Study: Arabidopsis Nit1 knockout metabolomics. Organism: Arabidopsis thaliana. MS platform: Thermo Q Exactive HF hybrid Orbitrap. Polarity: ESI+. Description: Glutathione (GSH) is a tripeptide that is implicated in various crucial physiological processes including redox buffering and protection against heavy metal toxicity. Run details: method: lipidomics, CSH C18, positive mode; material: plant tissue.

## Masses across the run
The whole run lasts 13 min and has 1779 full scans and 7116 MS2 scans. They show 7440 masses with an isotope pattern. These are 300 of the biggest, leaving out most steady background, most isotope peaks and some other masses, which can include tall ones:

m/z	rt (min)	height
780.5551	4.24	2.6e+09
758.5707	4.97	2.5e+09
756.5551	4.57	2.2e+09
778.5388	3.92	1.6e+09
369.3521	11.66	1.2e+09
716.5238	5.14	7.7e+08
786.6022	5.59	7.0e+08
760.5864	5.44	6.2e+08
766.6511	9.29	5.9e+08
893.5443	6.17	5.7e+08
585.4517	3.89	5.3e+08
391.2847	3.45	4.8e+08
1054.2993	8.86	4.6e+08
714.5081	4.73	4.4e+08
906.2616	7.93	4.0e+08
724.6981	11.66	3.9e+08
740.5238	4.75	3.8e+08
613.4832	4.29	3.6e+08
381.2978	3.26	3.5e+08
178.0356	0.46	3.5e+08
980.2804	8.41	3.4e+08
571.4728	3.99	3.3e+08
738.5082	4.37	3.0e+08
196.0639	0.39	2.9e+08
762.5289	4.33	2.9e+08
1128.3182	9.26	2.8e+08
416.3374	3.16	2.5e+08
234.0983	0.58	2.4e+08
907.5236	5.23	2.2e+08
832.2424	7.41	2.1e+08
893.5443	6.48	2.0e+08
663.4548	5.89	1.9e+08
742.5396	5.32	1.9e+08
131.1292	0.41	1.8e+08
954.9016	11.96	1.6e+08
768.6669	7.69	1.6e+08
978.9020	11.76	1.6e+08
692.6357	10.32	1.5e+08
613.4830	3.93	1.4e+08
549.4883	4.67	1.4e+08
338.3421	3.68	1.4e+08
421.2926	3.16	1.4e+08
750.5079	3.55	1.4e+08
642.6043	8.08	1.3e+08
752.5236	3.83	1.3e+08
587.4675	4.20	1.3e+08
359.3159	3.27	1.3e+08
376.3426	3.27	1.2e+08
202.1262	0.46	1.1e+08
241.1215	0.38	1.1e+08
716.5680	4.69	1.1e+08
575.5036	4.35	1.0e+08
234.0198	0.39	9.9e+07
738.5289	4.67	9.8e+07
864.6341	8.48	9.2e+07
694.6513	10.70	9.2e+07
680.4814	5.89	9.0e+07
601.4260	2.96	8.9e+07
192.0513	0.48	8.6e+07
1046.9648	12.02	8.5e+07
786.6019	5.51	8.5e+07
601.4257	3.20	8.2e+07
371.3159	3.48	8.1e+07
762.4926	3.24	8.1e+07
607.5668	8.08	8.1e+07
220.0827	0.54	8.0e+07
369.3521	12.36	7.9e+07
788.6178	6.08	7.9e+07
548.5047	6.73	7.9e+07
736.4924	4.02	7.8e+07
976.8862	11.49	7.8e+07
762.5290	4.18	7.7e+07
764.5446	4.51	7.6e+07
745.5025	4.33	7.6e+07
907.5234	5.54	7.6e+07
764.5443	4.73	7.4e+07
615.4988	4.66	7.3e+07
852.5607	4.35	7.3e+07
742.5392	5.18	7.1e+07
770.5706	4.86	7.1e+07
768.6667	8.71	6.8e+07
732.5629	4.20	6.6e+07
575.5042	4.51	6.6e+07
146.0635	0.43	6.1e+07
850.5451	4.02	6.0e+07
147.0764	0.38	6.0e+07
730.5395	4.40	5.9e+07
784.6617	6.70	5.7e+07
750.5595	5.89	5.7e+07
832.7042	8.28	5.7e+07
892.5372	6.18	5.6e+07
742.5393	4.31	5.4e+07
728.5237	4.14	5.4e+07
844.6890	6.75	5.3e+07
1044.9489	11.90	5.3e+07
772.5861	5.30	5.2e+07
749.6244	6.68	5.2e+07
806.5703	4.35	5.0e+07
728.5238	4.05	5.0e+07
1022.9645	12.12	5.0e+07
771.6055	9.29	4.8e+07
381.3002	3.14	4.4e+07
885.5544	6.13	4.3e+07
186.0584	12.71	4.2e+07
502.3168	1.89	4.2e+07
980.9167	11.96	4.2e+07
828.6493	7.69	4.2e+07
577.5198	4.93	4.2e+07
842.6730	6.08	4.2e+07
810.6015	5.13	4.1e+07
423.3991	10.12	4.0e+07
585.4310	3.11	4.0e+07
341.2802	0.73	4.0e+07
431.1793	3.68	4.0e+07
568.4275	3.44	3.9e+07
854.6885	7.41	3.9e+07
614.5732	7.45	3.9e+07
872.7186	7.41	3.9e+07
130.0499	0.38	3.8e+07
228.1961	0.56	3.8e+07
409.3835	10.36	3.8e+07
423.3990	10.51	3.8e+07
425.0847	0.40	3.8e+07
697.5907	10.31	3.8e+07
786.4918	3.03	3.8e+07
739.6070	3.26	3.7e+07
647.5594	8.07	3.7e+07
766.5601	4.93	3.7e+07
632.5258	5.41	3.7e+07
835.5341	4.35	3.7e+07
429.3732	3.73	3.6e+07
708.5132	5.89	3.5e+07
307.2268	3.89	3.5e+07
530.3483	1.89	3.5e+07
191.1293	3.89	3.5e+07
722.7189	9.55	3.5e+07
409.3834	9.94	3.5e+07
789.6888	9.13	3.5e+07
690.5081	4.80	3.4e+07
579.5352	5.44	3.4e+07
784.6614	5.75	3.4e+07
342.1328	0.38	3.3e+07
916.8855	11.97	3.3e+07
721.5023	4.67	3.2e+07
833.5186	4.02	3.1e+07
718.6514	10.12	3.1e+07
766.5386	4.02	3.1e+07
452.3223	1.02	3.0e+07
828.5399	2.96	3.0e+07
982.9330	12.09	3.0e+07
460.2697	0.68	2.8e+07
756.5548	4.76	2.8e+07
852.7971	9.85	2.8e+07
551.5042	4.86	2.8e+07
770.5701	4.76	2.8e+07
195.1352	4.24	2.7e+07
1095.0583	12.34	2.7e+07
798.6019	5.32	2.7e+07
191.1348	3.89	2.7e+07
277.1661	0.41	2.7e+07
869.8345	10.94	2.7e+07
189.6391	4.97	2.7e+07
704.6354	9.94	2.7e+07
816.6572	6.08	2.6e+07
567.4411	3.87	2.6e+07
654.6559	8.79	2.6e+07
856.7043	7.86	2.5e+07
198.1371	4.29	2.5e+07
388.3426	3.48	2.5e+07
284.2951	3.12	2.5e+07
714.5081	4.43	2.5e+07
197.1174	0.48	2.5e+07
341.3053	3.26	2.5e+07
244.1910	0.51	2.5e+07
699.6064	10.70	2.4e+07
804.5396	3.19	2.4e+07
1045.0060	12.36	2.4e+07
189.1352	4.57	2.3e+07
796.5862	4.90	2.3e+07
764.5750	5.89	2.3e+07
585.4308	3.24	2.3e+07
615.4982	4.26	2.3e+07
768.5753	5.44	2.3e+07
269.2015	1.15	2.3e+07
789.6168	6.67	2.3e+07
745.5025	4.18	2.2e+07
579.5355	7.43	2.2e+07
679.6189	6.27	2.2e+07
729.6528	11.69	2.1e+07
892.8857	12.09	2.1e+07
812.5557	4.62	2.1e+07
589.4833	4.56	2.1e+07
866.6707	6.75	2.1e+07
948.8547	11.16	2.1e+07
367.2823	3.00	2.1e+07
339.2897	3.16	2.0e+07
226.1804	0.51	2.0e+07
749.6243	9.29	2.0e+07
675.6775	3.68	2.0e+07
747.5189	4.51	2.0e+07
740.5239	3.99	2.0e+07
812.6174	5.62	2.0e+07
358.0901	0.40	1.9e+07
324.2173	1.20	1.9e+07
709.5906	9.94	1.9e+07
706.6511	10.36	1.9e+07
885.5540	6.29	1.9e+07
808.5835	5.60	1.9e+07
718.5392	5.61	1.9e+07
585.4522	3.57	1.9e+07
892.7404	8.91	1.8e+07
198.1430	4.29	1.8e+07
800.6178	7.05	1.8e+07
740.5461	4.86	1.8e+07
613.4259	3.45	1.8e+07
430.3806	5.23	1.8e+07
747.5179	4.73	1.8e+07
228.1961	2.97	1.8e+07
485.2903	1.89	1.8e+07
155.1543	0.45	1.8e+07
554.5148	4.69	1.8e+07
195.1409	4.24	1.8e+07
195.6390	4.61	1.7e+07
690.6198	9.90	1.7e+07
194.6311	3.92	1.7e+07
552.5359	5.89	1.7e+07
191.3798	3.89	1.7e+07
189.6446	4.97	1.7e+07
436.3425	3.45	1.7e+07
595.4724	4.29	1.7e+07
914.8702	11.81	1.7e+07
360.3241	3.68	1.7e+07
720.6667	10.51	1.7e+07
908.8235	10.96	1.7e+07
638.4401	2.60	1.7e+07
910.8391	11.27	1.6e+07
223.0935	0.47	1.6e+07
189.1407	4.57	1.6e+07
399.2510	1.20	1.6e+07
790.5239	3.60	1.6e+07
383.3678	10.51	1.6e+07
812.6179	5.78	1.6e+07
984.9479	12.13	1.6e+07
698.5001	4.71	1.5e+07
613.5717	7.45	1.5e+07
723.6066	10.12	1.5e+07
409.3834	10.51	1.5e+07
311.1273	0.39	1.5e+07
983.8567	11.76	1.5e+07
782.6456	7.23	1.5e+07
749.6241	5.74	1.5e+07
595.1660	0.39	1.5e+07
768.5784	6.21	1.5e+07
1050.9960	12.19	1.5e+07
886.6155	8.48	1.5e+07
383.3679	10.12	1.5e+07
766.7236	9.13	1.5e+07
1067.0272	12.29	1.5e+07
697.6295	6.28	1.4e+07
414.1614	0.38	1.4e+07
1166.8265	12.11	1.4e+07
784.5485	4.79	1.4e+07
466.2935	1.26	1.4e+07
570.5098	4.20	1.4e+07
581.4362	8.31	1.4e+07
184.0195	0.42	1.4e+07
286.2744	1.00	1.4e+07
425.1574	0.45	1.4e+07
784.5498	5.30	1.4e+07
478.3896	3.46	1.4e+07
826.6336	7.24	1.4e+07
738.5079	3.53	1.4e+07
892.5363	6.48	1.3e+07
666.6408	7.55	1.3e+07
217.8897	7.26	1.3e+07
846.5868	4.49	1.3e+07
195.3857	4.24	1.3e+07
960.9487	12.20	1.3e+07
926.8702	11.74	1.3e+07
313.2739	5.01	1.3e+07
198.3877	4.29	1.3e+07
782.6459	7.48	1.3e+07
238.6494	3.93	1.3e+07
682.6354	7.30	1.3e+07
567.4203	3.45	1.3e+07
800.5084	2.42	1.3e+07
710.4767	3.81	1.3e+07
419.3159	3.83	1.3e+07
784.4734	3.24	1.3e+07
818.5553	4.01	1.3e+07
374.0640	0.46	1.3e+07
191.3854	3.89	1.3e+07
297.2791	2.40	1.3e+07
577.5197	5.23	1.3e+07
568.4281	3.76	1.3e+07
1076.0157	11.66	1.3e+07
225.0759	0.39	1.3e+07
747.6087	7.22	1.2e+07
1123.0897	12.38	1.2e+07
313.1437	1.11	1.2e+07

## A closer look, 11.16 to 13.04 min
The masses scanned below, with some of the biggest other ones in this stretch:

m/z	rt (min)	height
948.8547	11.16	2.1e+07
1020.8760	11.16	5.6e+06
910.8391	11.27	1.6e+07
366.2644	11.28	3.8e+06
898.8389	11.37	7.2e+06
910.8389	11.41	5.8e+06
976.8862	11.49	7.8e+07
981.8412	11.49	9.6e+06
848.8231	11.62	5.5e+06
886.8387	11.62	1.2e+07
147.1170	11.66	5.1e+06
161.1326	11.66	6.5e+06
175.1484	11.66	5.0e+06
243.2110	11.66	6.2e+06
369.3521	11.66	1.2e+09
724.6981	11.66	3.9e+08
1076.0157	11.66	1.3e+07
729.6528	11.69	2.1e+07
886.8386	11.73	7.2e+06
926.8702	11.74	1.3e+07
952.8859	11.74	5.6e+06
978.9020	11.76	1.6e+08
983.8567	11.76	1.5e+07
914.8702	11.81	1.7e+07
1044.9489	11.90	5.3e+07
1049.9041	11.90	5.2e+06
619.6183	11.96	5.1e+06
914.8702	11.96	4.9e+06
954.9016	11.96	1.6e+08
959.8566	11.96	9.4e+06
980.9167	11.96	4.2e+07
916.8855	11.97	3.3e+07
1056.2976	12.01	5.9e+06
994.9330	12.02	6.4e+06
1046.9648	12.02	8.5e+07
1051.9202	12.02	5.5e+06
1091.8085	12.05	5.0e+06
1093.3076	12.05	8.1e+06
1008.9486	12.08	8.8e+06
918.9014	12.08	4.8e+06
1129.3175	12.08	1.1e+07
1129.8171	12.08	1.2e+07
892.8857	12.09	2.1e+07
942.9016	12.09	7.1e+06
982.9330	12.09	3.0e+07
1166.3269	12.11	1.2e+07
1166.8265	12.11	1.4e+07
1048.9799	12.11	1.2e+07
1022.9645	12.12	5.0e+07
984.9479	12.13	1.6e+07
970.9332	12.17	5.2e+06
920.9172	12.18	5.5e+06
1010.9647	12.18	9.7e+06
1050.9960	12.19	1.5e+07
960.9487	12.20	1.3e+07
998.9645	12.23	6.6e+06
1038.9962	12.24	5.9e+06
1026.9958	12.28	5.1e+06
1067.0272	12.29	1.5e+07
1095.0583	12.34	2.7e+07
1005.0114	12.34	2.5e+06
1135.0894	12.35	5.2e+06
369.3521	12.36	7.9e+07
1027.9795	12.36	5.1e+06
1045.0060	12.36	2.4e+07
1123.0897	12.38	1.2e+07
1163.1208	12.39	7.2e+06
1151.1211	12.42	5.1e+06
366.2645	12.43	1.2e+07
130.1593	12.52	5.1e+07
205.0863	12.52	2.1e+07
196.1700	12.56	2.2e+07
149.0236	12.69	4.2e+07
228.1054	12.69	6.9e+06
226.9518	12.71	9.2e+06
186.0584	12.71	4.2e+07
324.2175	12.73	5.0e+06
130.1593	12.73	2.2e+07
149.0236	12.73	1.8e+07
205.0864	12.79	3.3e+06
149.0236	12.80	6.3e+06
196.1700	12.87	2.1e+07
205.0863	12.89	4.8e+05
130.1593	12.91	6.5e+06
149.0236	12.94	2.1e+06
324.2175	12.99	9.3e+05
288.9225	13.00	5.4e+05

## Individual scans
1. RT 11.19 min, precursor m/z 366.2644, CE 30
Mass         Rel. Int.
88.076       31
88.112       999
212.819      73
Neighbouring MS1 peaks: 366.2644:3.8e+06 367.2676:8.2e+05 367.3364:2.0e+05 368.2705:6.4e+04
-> Best ion formula, uncertain: C21H36NO4+. (p = 0.78).
Annotated peaks:
88.112 C5H14N+

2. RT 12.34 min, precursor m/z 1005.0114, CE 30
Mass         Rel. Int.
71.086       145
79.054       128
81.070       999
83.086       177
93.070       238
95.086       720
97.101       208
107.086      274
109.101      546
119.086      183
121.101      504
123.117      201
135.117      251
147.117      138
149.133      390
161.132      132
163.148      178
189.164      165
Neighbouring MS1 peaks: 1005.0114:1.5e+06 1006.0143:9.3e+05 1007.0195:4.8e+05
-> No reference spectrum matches. No confident formula. Fragments with one fitting formula: 163.148 C12H19+, 161.132 C12H17+, 149.133 C11H17+, 147.117 C11H15+, 135.117 C10H15+, 123.117 C9H15+, 119.086 C9H11+, 109.101 C8H13+, 107.086 C8H11+, 97.101 C7H13+, 95.086 C7H11+, 93.070 C7H9+, 83.086 C6H11+, 81.070 C6H9+, 79.054 C6H7+, 71.086 C5H11+.

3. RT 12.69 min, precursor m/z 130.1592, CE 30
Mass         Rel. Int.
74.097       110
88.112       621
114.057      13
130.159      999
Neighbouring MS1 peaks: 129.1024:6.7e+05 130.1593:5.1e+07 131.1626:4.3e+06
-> The ion is C8H20N+. (p = 1.00). Class: Organonitrogen compounds.
Annotated peaks:
74.097 C4H12N+ (C4H8 lost)
88.112 C5H14N+ (C3H6 lost)
130.159 C8H20N+ precursor

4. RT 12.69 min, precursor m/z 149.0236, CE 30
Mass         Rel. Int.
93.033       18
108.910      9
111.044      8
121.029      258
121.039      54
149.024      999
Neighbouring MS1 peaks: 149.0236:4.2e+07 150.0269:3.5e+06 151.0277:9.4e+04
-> The ion is C8H5O3+. (p = 1.00).
Annotated peaks:
93.033 C6H5O+ (C2O2 lost)
121.029 C7H5O2+ (CO lost)
149.024 C8H5O3+ precursor

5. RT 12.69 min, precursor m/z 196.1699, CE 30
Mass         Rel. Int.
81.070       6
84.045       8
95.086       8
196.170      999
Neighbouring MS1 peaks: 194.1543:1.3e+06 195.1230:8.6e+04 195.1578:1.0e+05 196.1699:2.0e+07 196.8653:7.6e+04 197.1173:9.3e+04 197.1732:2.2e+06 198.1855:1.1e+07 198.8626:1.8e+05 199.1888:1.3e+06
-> The ion is C12H22NO+. (p = 1.00).
Annotated peaks:
81.070 C6H9+
84.045 C4H6NO+
95.086 C7H11+
196.170 C12H22NO+ precursor

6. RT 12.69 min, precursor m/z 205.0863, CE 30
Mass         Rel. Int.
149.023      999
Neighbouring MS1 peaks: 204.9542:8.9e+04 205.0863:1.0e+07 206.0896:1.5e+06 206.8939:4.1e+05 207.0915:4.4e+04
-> The ion is C12H13O3+. May be an in-source fragment. (p = 0.97).
Annotated peaks:
149.023 C8H5O3+ (C4H8 lost)

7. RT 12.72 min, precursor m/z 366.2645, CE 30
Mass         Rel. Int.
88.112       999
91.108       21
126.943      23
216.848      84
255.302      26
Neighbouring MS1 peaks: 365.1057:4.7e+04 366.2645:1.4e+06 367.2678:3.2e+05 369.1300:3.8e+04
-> The ion is C21H36NO4+. (p = 0.96).
Annotated peaks:
88.112 C5H14N+
Chance of each structure for C21H32O4 [M+NH4]+:
CC(=O)C1(O)CCC2C3CCC4CC(O)CCC4(C)C3C(=O)CC21C: 10%
not listed: 90%

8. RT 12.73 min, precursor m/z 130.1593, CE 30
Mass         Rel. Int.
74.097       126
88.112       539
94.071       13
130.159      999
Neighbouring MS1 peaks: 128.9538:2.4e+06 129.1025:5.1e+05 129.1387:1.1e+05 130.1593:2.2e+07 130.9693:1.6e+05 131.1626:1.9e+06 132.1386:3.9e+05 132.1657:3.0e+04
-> The ion is C8H20N+. (p = 1.00). Class: Organonitrogen compounds.
Annotated peaks:
74.097 C4H12N+ (C4H8 lost)
88.112 C5H14N+ (C3H6 lost)
130.159 C8H20N+ precursor

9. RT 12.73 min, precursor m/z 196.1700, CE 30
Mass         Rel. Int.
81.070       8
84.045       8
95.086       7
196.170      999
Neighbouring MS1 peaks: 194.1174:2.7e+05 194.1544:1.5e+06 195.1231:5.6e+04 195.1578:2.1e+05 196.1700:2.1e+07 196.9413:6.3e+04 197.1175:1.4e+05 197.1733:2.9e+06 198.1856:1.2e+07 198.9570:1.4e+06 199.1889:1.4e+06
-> The ion is C12H22NO+. (p = 1.00).
Annotated peaks:
81.070 C6H9+
84.045 C4H6NO+
95.086 C7H11+
196.170 C12H22NO+ precursor

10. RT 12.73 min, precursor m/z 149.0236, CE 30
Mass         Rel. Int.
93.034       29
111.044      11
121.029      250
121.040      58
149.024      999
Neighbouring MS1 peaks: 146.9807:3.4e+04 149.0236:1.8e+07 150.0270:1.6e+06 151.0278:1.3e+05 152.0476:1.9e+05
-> The ion is C8H5O3+. (p = 1.00).
Annotated peaks:
93.034 C6H5O+ (C2O2 lost)
121.029 C7H5O2+ (CO lost)
149.024 C8H5O3+ precursor

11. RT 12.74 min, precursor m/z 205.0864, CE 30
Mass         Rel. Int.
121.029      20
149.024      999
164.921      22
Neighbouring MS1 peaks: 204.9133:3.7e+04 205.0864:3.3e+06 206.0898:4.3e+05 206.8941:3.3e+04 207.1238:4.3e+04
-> The ion is C12H13O3+. May be an in-source fragment. (p = 1.00).
Annotated peaks:
149.024 C8H5O3+ (C4H8 lost)

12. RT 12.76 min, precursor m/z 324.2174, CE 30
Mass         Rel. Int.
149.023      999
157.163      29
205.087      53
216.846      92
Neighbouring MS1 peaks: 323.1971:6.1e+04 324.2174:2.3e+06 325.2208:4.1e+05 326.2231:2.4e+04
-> The ion is C18H30NO4+. (p = 0.97). Class: Benzene and substituted derivatives.
Annotated peaks:
149.023 C8H5O3+

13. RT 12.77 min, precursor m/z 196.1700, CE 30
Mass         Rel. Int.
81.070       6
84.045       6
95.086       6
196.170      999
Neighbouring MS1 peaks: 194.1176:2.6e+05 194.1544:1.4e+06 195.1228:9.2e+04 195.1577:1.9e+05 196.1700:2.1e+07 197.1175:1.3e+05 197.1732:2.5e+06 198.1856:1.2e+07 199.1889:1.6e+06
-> The ion is C12H22NO+. (p = 1.00).
Annotated peaks:
81.070 C6H9+
84.045 C4H6NO+
95.086 C7H11+
196.170 C12H22NO+ precursor

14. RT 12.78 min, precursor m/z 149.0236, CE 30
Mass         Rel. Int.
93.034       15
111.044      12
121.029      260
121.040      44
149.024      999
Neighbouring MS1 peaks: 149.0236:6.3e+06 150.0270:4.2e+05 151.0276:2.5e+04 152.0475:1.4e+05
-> The ion is C8H5O3+. (p = 1.00).
Annotated peaks:
93.034 C6H5O+ (C2O2 lost)
121.029 C7H5O2+ (CO lost)
149.024 C8H5O3+ precursor

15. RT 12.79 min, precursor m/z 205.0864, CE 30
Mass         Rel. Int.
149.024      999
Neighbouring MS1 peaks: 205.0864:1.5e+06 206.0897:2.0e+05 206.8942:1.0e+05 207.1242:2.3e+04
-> The ion is C12H13O3+. (p = 0.94).
Annotated peaks:
149.024 C8H5O3+ (C4H8 lost)

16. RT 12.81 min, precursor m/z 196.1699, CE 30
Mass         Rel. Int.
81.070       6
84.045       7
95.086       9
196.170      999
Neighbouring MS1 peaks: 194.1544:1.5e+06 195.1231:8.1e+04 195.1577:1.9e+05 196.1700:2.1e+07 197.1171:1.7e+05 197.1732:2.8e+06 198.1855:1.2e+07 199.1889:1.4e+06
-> The ion is C12H22NO+. (p = 1.00).
Annotated peaks:
81.070 C6H9+
84.045 C4H6NO+
95.086 C7H11+
196.170 C12H22NO+ precursor

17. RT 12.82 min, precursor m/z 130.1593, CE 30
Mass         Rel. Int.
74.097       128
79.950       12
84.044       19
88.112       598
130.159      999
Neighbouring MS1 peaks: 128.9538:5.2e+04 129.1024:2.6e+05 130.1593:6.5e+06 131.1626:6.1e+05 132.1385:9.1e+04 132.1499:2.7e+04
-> The ion is C8H20N+. (p = 1.00).
Annotated peaks:
74.097 C4H12N+ (C4H8 lost)
88.112 C5H14N+ (C3H6 lost)
130.159 C8H20N+ precursor

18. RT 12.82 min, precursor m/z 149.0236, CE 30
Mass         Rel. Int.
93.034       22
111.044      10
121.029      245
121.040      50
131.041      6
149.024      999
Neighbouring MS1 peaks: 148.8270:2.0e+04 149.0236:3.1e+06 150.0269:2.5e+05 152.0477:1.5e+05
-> The ion is C8H5O3+. (p = 1.00).
Annotated peaks:
93.034 C6H5O+ (C2O2 lost)
121.029 C7H5O2+ (CO lost)
149.024 C8H5O3+ precursor

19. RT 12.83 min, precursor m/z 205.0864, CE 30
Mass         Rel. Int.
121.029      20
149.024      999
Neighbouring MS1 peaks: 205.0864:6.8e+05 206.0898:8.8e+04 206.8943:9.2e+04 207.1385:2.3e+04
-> The ion is C12H13O3+. May be an in-source fragment. (p = 1.00).
Annotated peaks:
149.024 C8H5O3+ (C4H8 lost)

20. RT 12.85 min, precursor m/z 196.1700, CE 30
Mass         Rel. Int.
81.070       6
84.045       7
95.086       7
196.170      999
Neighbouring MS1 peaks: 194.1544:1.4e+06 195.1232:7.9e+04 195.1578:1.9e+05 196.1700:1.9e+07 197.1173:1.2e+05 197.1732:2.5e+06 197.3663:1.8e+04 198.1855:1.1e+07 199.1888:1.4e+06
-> The ion is C12H22NO+. (p = 1.00).
Annotated peaks:
81.070 C6H9+
84.045 C4H6NO+
95.086 C7H11+
196.170 C12H22NO+ precursor

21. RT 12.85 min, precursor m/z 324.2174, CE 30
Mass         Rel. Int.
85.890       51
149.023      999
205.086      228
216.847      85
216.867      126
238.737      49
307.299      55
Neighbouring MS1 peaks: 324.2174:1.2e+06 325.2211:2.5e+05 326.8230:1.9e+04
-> Likely formula C18H26O4 ([M+NH4]+, ion C18H30NO4+). (p = 0.94). Class: Benzene and substituted derivatives.
Annotated peaks:
149.023 C8H5O3+

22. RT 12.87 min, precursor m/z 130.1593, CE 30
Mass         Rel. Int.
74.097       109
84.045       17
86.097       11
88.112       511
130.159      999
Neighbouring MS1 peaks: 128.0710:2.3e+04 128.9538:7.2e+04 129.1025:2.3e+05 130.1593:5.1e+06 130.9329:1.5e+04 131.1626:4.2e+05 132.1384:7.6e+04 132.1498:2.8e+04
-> The ion is C8H20N+. (p = 1.00).
Annotated peaks:
74.097 C4H12N+ (C4H8 lost)
88.112 C5H14N+ (C3H6 lost)
130.159 C8H20N+ precursor

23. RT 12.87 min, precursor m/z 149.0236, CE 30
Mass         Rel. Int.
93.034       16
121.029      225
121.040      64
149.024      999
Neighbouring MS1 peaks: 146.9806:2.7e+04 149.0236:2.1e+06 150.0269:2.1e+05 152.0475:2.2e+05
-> The ion is C8H5O3+. (p = 1.00).
Annotated peaks:
93.034 C6H5O+ (C2O2 lost)
121.029 C7H5O2+ (CO lost)
149.024 C8H5O3+ precursor

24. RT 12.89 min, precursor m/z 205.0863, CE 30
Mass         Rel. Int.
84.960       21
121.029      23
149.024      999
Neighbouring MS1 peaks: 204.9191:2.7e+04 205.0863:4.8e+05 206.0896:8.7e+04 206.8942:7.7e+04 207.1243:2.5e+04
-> The ion is C12H13O3+. May be an in-source fragment. (p = 1.00).
Annotated peaks:
149.024 C8H5O3+ (C4H8 lost)

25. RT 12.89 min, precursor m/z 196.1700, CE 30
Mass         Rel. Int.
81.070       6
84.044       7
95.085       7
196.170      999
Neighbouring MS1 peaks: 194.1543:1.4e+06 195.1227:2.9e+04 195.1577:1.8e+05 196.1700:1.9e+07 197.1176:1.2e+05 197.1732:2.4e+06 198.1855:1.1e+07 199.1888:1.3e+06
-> The ion is C12H22NO+. (p = 1.00).
Annotated peaks:
81.070 C6H9+
84.044 C4H6NO+
95.085 C7H11+
196.170 C12H22NO+ precursor

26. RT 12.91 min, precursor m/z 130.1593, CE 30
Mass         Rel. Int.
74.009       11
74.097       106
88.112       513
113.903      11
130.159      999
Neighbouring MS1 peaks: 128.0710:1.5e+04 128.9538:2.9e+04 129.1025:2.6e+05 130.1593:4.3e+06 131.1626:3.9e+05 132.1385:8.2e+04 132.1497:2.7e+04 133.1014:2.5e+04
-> The ion is C8H20N+. (p = 1.00). Class: Organonitrogen compounds.
Annotated peaks:
74.097 C4H12N+ (C4H8 lost)
88.112 C5H14N+ (C3H6 lost)
130.159 C8H20N+ precursor

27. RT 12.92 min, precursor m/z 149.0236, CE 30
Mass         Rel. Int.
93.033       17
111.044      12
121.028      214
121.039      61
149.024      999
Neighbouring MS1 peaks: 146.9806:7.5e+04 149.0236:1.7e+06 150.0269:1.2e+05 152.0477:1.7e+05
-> The ion is C8H5O3+. (p = 1.00).
Annotated peaks:
93.033 C6H5O+ (C2O2 lost)
121.028 C7H5O2+ (CO lost)
149.024 C8H5O3+ precursor

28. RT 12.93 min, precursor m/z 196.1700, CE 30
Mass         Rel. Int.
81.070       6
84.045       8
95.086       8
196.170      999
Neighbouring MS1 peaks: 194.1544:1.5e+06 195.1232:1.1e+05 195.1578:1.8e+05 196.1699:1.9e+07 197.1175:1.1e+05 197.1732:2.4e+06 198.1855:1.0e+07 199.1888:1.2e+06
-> The ion is C12H22NO+. (p = 1.00).
Annotated peaks:
81.070 C6H9+
84.045 C4H6NO+
95.086 C7H11+
196.170 C12H22NO+ precursor

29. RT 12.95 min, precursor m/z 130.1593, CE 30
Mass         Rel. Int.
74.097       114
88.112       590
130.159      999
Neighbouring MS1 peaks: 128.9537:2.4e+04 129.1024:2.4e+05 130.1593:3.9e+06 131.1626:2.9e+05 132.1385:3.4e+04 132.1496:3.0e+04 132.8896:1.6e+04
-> The ion is C8H20N+. (p = 1.00). Class: Organonitrogen compounds.
Annotated peaks:
74.097 C4H12N+ (C4H8 lost)
88.112 C5H14N+ (C3H6 lost)
130.159 C8H20N+ precursor

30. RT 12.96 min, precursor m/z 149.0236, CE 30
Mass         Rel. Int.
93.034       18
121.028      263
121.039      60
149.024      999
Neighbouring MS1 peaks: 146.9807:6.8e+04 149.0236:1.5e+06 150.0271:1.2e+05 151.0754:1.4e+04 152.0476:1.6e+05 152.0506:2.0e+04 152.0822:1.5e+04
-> The ion is C8H5O3+. May be an in-source fragment. (p = 1.00).
Annotated peaks:
93.034 C6H5O+ (C2O2 lost)
121.028 C7H5O2+ (CO lost)
149.024 C8H5O3+ precursor

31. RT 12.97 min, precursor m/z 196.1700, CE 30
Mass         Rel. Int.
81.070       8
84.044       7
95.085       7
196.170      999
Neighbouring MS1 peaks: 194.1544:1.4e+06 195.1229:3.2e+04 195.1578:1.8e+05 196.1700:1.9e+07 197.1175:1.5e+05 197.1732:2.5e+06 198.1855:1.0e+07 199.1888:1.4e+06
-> The ion is C12H22NO+. (p = 1.00).
Annotated peaks:
81.070 C6H9+
84.044 C4H6NO+
95.085 C7H11+
196.170 C12H22NO+ precursor

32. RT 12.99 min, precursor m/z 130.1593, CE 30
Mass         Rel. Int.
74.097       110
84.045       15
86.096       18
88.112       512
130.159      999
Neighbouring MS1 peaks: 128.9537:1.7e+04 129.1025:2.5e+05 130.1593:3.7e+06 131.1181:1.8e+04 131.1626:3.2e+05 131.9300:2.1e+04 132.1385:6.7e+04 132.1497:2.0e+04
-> The ion is C8H20N+. (p = 1.00).
Annotated peaks:
74.097 C4H12N+ (C4H8 lost)
88.112 C5H14N+ (C3H6 lost)
130.159 C8H20N+ precursor

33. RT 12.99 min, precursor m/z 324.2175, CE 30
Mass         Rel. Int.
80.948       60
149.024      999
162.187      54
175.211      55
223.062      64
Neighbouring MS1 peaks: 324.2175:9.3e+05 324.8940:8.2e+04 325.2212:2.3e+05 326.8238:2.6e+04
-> The ion is C18H30NO4+. (p = 0.92). Class: Benzene and substituted derivatives.
Annotated peaks:
149.024 C8H5O3+
Chance of each structure for C18H26O4 [M+NH4]+:
Dipentyl phthalate, CCCCCOC(=O)c1ccccc1C(=O)OCCCCC: 11%
not listed: 89%

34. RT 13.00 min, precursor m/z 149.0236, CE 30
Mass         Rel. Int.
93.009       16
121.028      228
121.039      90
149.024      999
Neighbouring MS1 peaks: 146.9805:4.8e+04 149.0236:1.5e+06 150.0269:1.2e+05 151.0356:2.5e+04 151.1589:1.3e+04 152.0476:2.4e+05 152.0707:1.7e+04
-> The ion is C8H5O3+. (p = 0.98).
Annotated peaks:
121.028 C7H5O2+ (CO lost)
149.024 C8H5O3+ precursor

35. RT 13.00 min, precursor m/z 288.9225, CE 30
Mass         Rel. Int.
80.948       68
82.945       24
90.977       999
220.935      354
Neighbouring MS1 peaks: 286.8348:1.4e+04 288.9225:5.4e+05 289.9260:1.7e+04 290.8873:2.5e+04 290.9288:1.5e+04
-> Reads as inorganic or metal-containing ion. (p = 0.80)

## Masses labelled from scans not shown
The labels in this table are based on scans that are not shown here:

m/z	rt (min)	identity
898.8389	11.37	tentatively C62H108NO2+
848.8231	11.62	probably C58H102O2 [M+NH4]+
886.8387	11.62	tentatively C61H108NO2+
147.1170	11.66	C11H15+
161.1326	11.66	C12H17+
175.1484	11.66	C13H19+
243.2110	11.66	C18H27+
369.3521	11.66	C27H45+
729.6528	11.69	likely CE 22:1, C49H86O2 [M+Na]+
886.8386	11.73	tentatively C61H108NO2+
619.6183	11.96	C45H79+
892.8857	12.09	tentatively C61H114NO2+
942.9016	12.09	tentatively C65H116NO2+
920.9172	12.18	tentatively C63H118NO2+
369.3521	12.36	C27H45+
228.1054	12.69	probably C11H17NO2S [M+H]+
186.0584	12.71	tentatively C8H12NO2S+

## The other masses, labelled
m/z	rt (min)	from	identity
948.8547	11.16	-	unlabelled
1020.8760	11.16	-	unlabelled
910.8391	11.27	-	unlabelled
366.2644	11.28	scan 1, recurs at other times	tentatively C21H36NO4+ (perhaps background, or a peak's tail)
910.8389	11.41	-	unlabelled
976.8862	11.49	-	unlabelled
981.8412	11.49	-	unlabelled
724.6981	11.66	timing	probably [M+NH4]+ of the molecule that gives 729.6528 (likely CE 22:1)
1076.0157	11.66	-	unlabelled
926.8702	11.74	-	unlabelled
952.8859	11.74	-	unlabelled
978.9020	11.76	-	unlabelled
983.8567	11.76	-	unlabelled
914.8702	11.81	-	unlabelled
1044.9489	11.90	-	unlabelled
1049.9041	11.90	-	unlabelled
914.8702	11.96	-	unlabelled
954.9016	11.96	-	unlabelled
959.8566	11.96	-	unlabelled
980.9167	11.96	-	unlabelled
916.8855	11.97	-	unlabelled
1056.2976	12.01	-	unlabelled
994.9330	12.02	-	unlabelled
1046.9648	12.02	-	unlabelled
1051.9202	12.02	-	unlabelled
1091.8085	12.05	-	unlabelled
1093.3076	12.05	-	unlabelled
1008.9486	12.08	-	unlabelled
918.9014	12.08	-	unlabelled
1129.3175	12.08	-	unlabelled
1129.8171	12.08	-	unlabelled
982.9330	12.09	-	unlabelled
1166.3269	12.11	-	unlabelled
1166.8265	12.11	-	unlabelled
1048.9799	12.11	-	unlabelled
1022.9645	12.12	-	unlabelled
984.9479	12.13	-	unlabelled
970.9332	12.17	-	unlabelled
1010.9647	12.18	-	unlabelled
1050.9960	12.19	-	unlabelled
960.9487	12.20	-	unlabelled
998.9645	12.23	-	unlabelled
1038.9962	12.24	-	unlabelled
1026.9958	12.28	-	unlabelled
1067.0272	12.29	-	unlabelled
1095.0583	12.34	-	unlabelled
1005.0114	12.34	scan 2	unlabelled
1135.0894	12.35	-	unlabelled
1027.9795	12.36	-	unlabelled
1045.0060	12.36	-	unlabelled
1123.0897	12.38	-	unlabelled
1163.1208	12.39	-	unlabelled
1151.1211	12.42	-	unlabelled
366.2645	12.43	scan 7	C21H36NO4+
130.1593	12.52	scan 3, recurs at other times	C8H20N+ (perhaps background, or a peak's tail)
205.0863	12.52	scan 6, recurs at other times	C12H13O3+ (perhaps background, or a peak's tail)
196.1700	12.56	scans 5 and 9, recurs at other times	C12H22NO+ (perhaps background, or a peak's tail)
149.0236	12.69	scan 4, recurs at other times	C8H5O3+ (perhaps background, or a peak's tail)
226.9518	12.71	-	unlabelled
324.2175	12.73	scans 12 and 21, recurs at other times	probably C18H26O4 [M+NH4]+ (perhaps background, or a peak's tail)
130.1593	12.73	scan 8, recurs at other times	C8H20N+ (perhaps background, or a peak's tail)
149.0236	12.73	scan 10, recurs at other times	C8H5O3+ (perhaps background, or a peak's tail)
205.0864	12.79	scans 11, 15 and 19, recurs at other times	C12H13O3+ (perhaps background, or a peak's tail)
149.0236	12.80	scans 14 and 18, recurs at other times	C8H5O3+ (perhaps background, or a peak's tail)
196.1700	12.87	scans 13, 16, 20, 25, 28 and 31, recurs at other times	C12H22NO+ (perhaps background, or a peak's tail)
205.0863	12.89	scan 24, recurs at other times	C12H13O3+ (perhaps background, or a peak's tail)
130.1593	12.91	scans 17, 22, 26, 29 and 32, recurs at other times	C8H20N+ (perhaps background, or a peak's tail)
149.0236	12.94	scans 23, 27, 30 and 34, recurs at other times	C8H5O3+ (perhaps background, or a peak's tail)
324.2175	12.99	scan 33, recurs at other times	C18H30NO4+ (perhaps background, or a peak's tail)
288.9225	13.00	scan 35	probably an inorganic or metal-containing ion

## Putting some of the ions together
- At 11.69 min, 2 masses probably come from one molecule, likely CE 22:1 (C49H86O2): 729.6528 [M+Na]+ and 724.6981 [M+NH4]+.